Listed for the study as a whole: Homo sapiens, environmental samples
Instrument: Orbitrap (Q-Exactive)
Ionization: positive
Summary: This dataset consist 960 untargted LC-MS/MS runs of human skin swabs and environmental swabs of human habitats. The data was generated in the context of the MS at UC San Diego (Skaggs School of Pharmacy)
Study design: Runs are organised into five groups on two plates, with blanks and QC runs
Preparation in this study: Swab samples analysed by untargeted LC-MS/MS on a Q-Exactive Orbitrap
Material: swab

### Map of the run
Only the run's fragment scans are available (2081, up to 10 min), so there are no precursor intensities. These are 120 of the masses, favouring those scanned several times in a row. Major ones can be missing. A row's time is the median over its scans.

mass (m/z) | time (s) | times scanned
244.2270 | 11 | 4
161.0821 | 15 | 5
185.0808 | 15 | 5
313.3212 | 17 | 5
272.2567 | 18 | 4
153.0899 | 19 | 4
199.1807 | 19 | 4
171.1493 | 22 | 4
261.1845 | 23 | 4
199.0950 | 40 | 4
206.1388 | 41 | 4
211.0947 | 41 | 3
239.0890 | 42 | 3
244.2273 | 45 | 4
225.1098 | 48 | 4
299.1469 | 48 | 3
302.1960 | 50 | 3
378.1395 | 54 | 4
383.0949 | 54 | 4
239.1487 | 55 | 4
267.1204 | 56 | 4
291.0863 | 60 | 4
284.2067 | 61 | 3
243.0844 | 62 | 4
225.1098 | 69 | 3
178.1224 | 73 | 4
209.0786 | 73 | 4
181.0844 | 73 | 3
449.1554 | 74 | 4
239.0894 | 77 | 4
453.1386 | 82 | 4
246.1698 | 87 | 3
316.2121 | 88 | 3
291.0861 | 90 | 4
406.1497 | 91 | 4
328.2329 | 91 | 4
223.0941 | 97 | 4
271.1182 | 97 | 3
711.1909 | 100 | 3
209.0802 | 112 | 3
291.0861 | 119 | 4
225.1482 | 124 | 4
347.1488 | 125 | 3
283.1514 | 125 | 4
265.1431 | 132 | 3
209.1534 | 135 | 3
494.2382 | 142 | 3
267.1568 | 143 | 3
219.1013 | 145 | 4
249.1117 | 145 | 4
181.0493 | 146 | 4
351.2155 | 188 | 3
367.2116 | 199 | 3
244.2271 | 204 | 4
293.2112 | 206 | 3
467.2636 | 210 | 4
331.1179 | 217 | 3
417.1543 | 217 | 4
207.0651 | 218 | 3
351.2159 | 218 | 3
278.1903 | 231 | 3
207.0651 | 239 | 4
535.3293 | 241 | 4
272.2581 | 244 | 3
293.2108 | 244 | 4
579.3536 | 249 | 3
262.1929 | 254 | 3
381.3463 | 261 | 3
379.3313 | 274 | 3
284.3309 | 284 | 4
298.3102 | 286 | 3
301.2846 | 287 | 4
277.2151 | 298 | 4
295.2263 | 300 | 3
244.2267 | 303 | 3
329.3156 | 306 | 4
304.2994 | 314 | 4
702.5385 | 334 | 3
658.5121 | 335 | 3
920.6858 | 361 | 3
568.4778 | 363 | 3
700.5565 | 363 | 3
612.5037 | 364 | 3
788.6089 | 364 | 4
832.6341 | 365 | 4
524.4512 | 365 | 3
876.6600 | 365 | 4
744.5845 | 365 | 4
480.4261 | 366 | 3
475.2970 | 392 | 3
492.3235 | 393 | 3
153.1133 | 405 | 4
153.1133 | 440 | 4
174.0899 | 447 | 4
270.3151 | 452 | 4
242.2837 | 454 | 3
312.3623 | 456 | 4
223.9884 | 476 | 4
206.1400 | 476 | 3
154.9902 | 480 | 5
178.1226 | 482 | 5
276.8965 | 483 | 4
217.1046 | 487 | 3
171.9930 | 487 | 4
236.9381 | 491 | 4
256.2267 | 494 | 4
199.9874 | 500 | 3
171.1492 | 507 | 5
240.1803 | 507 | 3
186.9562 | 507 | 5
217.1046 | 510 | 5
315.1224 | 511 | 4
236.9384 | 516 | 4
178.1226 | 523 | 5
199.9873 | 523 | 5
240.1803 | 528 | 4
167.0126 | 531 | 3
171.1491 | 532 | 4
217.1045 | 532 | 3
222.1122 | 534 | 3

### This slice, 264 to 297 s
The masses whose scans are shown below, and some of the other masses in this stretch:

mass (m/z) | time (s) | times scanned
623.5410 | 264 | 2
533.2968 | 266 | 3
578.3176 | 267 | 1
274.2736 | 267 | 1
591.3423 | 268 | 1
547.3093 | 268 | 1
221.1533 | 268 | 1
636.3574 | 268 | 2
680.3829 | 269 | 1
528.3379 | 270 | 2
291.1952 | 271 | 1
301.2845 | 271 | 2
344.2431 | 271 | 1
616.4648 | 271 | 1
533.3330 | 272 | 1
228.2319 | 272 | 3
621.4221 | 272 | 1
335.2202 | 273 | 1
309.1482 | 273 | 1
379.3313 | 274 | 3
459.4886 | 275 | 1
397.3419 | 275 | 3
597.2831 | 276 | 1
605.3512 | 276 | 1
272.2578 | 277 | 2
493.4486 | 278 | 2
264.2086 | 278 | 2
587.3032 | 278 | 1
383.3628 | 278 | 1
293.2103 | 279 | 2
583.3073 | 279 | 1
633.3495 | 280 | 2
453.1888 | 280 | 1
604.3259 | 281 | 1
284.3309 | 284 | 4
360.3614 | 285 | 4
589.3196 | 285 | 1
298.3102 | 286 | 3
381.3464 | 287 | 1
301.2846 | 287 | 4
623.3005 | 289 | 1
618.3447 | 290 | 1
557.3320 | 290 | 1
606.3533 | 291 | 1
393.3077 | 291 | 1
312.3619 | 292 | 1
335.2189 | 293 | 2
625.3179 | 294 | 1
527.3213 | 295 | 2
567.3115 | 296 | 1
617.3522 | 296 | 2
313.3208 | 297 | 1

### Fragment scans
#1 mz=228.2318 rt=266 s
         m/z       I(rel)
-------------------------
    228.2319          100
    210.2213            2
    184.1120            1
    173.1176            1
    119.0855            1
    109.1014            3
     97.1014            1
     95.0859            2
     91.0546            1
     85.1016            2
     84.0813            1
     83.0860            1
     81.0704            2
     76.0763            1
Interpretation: Tentative composition C14H30NO+.
Assigned peaks: 228.2319 = precursor; 210.2213 = C14H28N+ loss of H2O; 109.1014 = C8H13+; 97.1014 = C7H13+; 95.0859 = C7H11+; 85.1016 = C6H13+; 84.0813 = C5H10N+; 83.0860 = C6H11+; 81.0704 = C6H9+; 76.0763 = C3H10NO+

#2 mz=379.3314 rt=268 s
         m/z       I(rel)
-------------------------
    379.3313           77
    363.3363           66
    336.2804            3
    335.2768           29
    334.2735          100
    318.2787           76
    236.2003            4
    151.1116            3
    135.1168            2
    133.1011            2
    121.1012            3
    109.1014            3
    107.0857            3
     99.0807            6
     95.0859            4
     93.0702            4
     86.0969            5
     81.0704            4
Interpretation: Precursor loses C2H7N to 334.2735. Formula candidates: C23H43N2O2+ 0.72. If right, neutral C23H42N2O2, [M+H]+. Under C23H43N2O2+: assigned ions: 334.2735 C21H36NO2+, 318.2787 C21H36NO+, 236.2003 C15H26NO+, 99.0807 C6H11O+, 86.0969 C5H12N+. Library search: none.

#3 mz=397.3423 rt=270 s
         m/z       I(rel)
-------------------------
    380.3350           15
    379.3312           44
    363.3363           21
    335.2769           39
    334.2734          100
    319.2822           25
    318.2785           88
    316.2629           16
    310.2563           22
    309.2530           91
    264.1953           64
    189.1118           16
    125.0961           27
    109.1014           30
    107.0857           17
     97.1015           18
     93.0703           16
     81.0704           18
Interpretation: Tentative composition C23H45N2O3+.
Assigned peaks: 379.3312 = C23H43N2O2+ loss of H2O; 334.2734 = C21H36NO2+; 318.2785 = C21H36NO+; 316.2629 = C21H34NO+; 309.2530 = C18H33N2O2+ loss of C5H12O; 125.0961 = C8H13O+; 109.1014 = C8H13+; 107.0857 = C8H11+; 97.1015 = C7H13+; 93.0703 = C7H9+; 81.0704 = C6H9+

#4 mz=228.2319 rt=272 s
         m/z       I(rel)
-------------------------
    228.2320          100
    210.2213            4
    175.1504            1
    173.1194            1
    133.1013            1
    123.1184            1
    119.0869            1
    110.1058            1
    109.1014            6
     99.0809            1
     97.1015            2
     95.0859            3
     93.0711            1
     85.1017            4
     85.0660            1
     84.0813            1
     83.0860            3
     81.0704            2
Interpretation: Ion formula C14H30NO+; adduct and structure open.
Assigned peaks: 228.2320 = precursor; 210.2213 = C14H28N+ loss of H2O; 109.1014 = C8H13+; 99.0809 = C6H11O+; 97.1015 = C7H13+; 95.0859 = C7H11+; 85.1017 = C6H13+; 84.0813 = C5H10N+; 83.0860 = C6H11+; 81.0704 = C6H9+

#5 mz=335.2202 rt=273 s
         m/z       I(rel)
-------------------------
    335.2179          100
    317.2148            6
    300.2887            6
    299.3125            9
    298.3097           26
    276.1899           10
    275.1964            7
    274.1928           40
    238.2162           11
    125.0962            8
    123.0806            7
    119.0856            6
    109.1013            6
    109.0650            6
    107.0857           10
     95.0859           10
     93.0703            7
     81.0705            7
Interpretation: Low-mass fragments fit 125.0962 C8H13O+, 123.0806 C8H11O+, 119.0856 C9H11+, 109.1013 C8H13+, 109.0650 C7H9O+, 107.0857 C8H11+, 95.0859 C7H11+, 93.0703 C7H9+. Formula: undetermined. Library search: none.

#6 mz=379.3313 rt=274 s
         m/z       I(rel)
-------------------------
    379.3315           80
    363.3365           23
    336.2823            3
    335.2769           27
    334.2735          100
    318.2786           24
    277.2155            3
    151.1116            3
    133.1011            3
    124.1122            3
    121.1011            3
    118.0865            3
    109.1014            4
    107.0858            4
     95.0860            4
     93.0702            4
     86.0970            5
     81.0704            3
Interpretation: Precursor loses C2H7N to 334.2735. Formula candidates: C23H43N2O2+ 0.67. If right, neutral C23H42N2O2, [M+H]+. Under C23H43N2O2+: peaks explained: 334.2735 C21H36NO2+, 318.2786 C21H36NO+, 86.0970 C5H12N+. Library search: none.

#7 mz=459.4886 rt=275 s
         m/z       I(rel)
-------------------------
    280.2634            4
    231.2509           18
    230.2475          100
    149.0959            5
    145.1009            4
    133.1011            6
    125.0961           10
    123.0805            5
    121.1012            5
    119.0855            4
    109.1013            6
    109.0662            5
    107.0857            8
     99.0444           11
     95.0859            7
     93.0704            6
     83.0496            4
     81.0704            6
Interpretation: Tentative composition C28H63N2O2+.
Assigned peaks: 230.2475 = C14H32NO+; 125.0961 = C8H13O+; 121.1012 = C9H13+; 109.1013 = C8H13+; 107.0857 = C8H11+; 95.0859 = C7H11+; 93.0704 = C7H9+; 83.0496 = C5H7O+; 81.0704 = C6H9+

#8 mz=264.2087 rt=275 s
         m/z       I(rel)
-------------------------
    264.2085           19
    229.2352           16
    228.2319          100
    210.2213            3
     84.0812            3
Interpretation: Tentative composition C14H31ClNO+.
Assigned peaks: 264.2085 = precursor; 228.2319 = C14H30NO+ loss of HCl

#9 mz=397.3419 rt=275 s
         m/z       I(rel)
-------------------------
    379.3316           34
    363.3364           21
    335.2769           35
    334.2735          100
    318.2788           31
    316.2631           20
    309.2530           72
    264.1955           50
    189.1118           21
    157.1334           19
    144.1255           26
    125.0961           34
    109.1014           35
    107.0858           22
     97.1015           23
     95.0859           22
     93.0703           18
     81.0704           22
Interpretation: Tentative composition C23H45N2O3+.
Assigned peaks: 379.3316 = C23H43N2O2+ loss of H2O; 334.2735 = C21H36NO2+; 318.2788 = C21H36NO+; 316.2631 = C21H34NO+; 309.2530 = C18H33N2O2+ loss of C5H12O; 157.1334 = C8H17N2O+; 125.0961 = C8H13O+; 109.1014 = C8H13+; 107.0858 = C8H11+; 97.1015 = C7H13+; 95.0859 = C7H11+; 93.0703 = C7H9+; 81.0704 = C6H9+

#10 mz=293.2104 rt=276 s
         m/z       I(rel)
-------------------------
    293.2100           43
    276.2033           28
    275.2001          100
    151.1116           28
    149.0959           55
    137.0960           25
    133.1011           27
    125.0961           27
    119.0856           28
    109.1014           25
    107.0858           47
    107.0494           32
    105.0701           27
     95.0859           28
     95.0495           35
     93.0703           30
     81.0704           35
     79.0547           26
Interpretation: Ion formula C18H29O3+; adduct and structure open.
Assigned peaks: 293.2100 = precursor; 275.2001 = C18H27O2+ loss of H2O; 151.1116 = C10H15O+; 149.0959 = C10H13O+; 137.0960 = C9H13O+; 133.1011 = C10H13+; 125.0961 = C8H13O+; 119.0856 = C9H11+; 109.1014 = C8H13+; 107.0858 = C8H11+; 107.0494 = C7H7O+; 105.0701 = C8H9+; 95.0859 = C7H11+; 95.0495 = C6H7O+; 93.0703 = C7H9+; 81.0704 = C6H9+; 79.0547 = C6H7+

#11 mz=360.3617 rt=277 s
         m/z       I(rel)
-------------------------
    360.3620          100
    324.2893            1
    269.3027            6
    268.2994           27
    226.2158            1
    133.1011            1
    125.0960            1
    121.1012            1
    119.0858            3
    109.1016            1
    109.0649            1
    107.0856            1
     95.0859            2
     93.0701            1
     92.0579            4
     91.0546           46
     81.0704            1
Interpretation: [M]+ of C25H46N: Cetalkonium, CCCCCCCCCCCCCCCC[N+](C)(C)Cc1ccccc1, or an isomer much like it. Likely class: Benzene and substituted derivatives.
Assigned peaks: 360.3620 = precursor; 268.2994 = C18H38N+ loss of C7H8; 119.0858 = C9H11+; 95.0859 = C7H11+; 91.0546 = C7H7+
Ranked candidates for C25H46N [M]+: 0.46 Cetalkonium, CCCCCCCCCCCCCCCC[N+](C)(C)Cc1ccccc1; 0.54 none of these

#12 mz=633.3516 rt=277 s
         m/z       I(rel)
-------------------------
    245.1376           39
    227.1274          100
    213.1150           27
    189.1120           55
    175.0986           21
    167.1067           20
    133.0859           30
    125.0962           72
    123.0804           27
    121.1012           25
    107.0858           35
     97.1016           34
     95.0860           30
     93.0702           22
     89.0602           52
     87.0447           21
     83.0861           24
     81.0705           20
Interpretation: Low-mass fragments fit 133.0859 C6H13O3+, 125.0962 C8H13O+, 123.0804 C8H11O+, 121.1012 C9H13+, 107.0858 C8H11+, 97.1016 C7H13+, 95.0860 C7H11+, 93.0702 C7H9+, 89.0602 C4H9O2+. Formula: undetermined. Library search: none.

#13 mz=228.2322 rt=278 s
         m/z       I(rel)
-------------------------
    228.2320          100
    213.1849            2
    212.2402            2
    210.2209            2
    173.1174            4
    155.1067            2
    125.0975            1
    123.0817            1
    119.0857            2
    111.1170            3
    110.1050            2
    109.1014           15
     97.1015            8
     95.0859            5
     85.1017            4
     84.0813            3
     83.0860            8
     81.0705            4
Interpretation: Ion C14H30NO+, likely [M+H]+ of C14H29NO; structure open.
Assigned peaks: 228.2320 = precursor; 210.2209 = C14H28N+ loss of H2O; 111.1170 = C8H15+; 109.1014 = C8H13+; 97.1015 = C7H13+; 95.0859 = C7H11+; 85.1017 = C6H13+; 84.0813 = C5H10N+; 83.0860 = C6H11+; 81.0705 = C6H9+

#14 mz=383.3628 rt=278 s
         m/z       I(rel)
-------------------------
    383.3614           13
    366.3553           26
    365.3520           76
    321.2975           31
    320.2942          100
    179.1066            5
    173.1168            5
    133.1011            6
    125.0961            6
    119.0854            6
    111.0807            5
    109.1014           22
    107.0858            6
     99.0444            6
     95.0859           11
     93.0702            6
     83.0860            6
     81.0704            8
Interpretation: Ion C23H47N2O2+, likely [M+H]+ of C23H46N2O2; structure open.
Assigned peaks: 383.3614 = precursor; 365.3520 = C23H45N2O+ loss of H2O; 320.2942 = C21H38NO+; 179.1066 = C11H15O2+; 133.1011 = C10H13+; 125.0961 = C8H13O+; 119.0854 = C9H11+; 111.0807 = C7H11O+; 109.1014 = C8H13+; 107.0858 = C8H11+; 99.0444 = C5H7O2+; 95.0859 = C7H11+; 93.0702 = C7H9+; 83.0860 = C6H11+; 81.0704 = C6H9+
Ranked candidates for C23H46N2O2 [M+H]+: 0.40 N-[3-(dimethylamino)propyl]-12-hydroxyoctadec-9-enamide, CCCCCCC(O)CC=CCCCCCCCC(=O)NCCCN(C)C; 0.60 none of these

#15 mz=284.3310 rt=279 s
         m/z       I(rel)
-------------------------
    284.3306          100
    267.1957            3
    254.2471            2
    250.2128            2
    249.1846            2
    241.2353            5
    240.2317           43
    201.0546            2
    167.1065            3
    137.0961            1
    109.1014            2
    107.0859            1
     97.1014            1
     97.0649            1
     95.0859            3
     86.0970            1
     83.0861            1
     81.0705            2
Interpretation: Tentative composition C19H42N+. This scan alone may not settle the call.

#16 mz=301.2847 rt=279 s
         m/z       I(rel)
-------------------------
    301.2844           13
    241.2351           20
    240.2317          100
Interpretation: [M+H]+ of C17H36N2O2; probably lauramidopropyl dimethylamine oxide, CCCCCCCCCCCC(=O)NCCC[N+](C)(C)[O-] or a near isomer.
Assigned peaks: 301.2844 = precursor; 240.2317 = C15H30NO+ loss of C2H7NO

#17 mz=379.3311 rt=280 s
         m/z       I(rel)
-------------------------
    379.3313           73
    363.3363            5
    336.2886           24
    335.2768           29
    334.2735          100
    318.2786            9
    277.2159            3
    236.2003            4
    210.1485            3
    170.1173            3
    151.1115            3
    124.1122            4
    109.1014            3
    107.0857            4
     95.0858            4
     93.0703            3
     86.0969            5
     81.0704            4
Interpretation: Precursor loses C2H7N to 334.2735. Formula candidates: C23H43N2O2+ 0.45. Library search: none.

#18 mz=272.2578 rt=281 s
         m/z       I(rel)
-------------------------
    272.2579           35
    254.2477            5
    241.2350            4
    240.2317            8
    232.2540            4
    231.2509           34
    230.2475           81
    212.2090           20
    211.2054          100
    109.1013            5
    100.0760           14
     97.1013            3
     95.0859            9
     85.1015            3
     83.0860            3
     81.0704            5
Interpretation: Ion formula C16H34NO2+; adduct and structure open.
Assigned peaks: 272.2579 = precursor; 254.2477 = C16H32NO+ loss of H2O; 240.2317 = C15H30NO+ loss of CH4O; 230.2475 = C14H32NO+ loss of C2H2O; 211.2054 = C14H27O+ loss of C2H7NO; 109.1013 = C8H13+; 100.0760 = C5H10NO+; 95.0859 = C7H11+; 81.0704 = C6H9+

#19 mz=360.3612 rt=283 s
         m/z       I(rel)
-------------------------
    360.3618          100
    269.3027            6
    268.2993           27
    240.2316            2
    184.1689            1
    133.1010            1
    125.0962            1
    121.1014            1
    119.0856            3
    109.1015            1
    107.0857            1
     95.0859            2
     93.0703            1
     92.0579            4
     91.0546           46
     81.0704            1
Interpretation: [M]+ of C25H46N: Cetalkonium, CCCCCCCCCCCCCCCC[N+](C)(C)Cc1ccccc1, or an isomer much like it.
Assigned peaks: 360.3618 = precursor; 268.2993 = C18H38N+ loss of C7H8; 119.0856 = C9H11+; 95.0859 = C7H11+; 91.0546 = C7H7+
Ranked candidates for C25H46N [M]+: 0.46 Cetalkonium, CCCCCCCCCCCCCCCC[N+](C)(C)Cc1ccccc1; 0.54 none of these

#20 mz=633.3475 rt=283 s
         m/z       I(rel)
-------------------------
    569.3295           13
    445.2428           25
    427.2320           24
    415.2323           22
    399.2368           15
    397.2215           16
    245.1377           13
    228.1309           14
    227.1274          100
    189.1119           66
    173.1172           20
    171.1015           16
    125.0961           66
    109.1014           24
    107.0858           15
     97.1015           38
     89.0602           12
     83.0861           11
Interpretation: Tentative composition C31H53O13+. Another ion of the same compound would help confirm this.
Assigned peaks: 445.2428 = C22H37O9+; 427.2320 = C22H35O8+; 415.2323 = C21H35O8+; 399.2368 = C21H35O7+; 397.2215 = C21H33O7+; 245.1377 = C12H21O5+; 227.1274 = C12H19O4+; 189.1119 = C9H17O4+; 173.1172 = C9H17O3+; 171.1015 = C9H15O3+; 125.0961 = C8H13O+; 109.1014 = C8H13+; 107.0858 = C8H11+; 97.1015 = C7H13+; 89.0602 = C4H9O2+; 83.0861 = C6H11+

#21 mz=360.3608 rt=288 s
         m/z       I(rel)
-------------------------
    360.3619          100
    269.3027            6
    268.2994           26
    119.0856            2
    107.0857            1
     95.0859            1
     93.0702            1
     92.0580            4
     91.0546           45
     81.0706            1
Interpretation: [M]+ of C25H46N: Cetalkonium, CCCCCCCCCCCCCCCC[N+](C)(C)Cc1ccccc1, or an isomer much like it. Likely class: Benzene and substituted derivatives.
Assigned peaks: 360.3619 = precursor; 268.2994 = C18H38N+ loss of C7H8; 119.0856 = C9H11+; 91.0546 = C7H7+
Ranked candidates for C25H46N [M]+: 0.47 Cetalkonium, CCCCCCCCCCCCCCCC[N+](C)(C)Cc1ccccc1; 0.53 none of these

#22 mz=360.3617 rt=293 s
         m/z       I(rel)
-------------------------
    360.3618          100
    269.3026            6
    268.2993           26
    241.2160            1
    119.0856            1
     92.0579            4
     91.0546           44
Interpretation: [M]+ of C25H46N: Cetalkonium, CCCCCCCCCCCCCCCC[N+](C)(C)Cc1ccccc1, or an isomer much like it. Likely class: Benzene and substituted derivatives.
Assigned peaks: 360.3618 = precursor; 268.2993 = C18H38N+ loss of C7H8; 91.0546 = C7H7+
Ranked candidates for C25H46N [M]+: 0.48 Cetalkonium, CCCCCCCCCCCCCCCC[N+](C)(C)Cc1ccccc1; 0.52 none of these

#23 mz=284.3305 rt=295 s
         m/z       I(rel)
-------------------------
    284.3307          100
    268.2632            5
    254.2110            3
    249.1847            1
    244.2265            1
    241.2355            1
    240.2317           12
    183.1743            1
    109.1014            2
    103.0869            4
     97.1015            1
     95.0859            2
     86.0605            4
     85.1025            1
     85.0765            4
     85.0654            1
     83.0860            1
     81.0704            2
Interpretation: Ion formula C19H42N+; adduct and structure open. This scan alone may not settle the call.

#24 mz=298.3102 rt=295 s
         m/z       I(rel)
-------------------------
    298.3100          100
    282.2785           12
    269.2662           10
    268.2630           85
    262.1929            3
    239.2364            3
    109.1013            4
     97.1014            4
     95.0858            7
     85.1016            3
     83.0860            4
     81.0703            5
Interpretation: Ion formula C19H40NO+; adduct and structure open.
Assigned peaks: 298.3100 = precursor; 282.2785 = C18H36NO+ loss of CH4; 268.2630 = C17H34NO+ loss of C2H6; 109.1013 = C8H13+; 97.1014 = C7H13+; 95.0858 = C7H11+; 83.0860 = C6H11+; 81.0703 = C6H9+
Ranked candidates for C19H40NO [M]+: 0.16 trimethyl(5-oxohexadecyl)azanium, CCCCCCCCCCCC(=O)CCCC[N+](C)(C)C; 0.84 none of these

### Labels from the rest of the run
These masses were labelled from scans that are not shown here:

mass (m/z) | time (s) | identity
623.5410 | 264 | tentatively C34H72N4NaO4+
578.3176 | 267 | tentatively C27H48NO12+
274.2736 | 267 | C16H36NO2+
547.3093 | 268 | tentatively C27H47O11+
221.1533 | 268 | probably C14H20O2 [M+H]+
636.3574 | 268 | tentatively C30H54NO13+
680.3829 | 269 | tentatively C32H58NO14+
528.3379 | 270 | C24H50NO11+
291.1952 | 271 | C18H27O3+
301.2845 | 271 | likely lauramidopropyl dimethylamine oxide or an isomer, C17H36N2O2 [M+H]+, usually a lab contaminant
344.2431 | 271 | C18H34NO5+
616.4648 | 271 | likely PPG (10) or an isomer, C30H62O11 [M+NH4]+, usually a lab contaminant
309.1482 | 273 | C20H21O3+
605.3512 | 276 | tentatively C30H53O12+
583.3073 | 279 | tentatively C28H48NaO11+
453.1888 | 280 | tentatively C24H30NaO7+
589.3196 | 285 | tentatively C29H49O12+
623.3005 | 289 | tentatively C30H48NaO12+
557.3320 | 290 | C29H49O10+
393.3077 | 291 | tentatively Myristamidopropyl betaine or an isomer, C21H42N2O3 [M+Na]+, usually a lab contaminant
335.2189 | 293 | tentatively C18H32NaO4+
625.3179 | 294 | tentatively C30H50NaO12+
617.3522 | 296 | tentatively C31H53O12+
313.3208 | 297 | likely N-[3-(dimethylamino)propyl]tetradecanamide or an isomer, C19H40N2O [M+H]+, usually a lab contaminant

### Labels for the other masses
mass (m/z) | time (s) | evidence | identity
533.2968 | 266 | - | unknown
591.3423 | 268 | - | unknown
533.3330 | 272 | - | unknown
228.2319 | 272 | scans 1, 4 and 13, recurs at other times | probably C14H29NO [M+H]+ (perhaps background, or a peak's tail)
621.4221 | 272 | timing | probably [M+Na]+ of the molecule that gives 616.4648 (likely PPG (10) or an isomer), usually a lab contaminant
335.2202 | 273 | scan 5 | unknown
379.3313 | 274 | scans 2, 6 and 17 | unknown
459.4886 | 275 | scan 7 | tentatively C28H63N2O2+
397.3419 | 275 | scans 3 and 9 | tentatively C23H45N2O3+
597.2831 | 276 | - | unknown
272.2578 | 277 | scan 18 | C16H34NO2+
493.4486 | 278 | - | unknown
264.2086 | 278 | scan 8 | tentatively C14H31ClNO+
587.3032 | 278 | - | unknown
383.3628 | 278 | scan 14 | probably C23H46N2O2 [M+H]+
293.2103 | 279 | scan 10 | C18H29O3+
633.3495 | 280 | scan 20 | tentatively C31H53O13+
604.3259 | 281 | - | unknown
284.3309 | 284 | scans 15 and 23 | tentatively C19H42N+
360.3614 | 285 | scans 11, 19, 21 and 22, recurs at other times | Cetalkonium or an isomer, C25H46N [M]+, usually a lab contaminant (perhaps background, or a peak's tail)
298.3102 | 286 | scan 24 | C19H40NO+
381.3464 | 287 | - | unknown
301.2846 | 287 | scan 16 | likely lauramidopropyl dimethylamine oxide or an isomer, C17H36N2O2 [M+H]+, usually a lab contaminant
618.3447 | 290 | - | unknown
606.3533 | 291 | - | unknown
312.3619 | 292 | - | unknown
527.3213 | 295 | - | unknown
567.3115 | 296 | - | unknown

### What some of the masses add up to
- At 271 s, 2 masses probably come from one molecule, likely PPG (10) or an isomer (C30H62O11), usually a lab contaminant: 616.4648 [M+NH4]+ and 621.4221 [M+Na]+.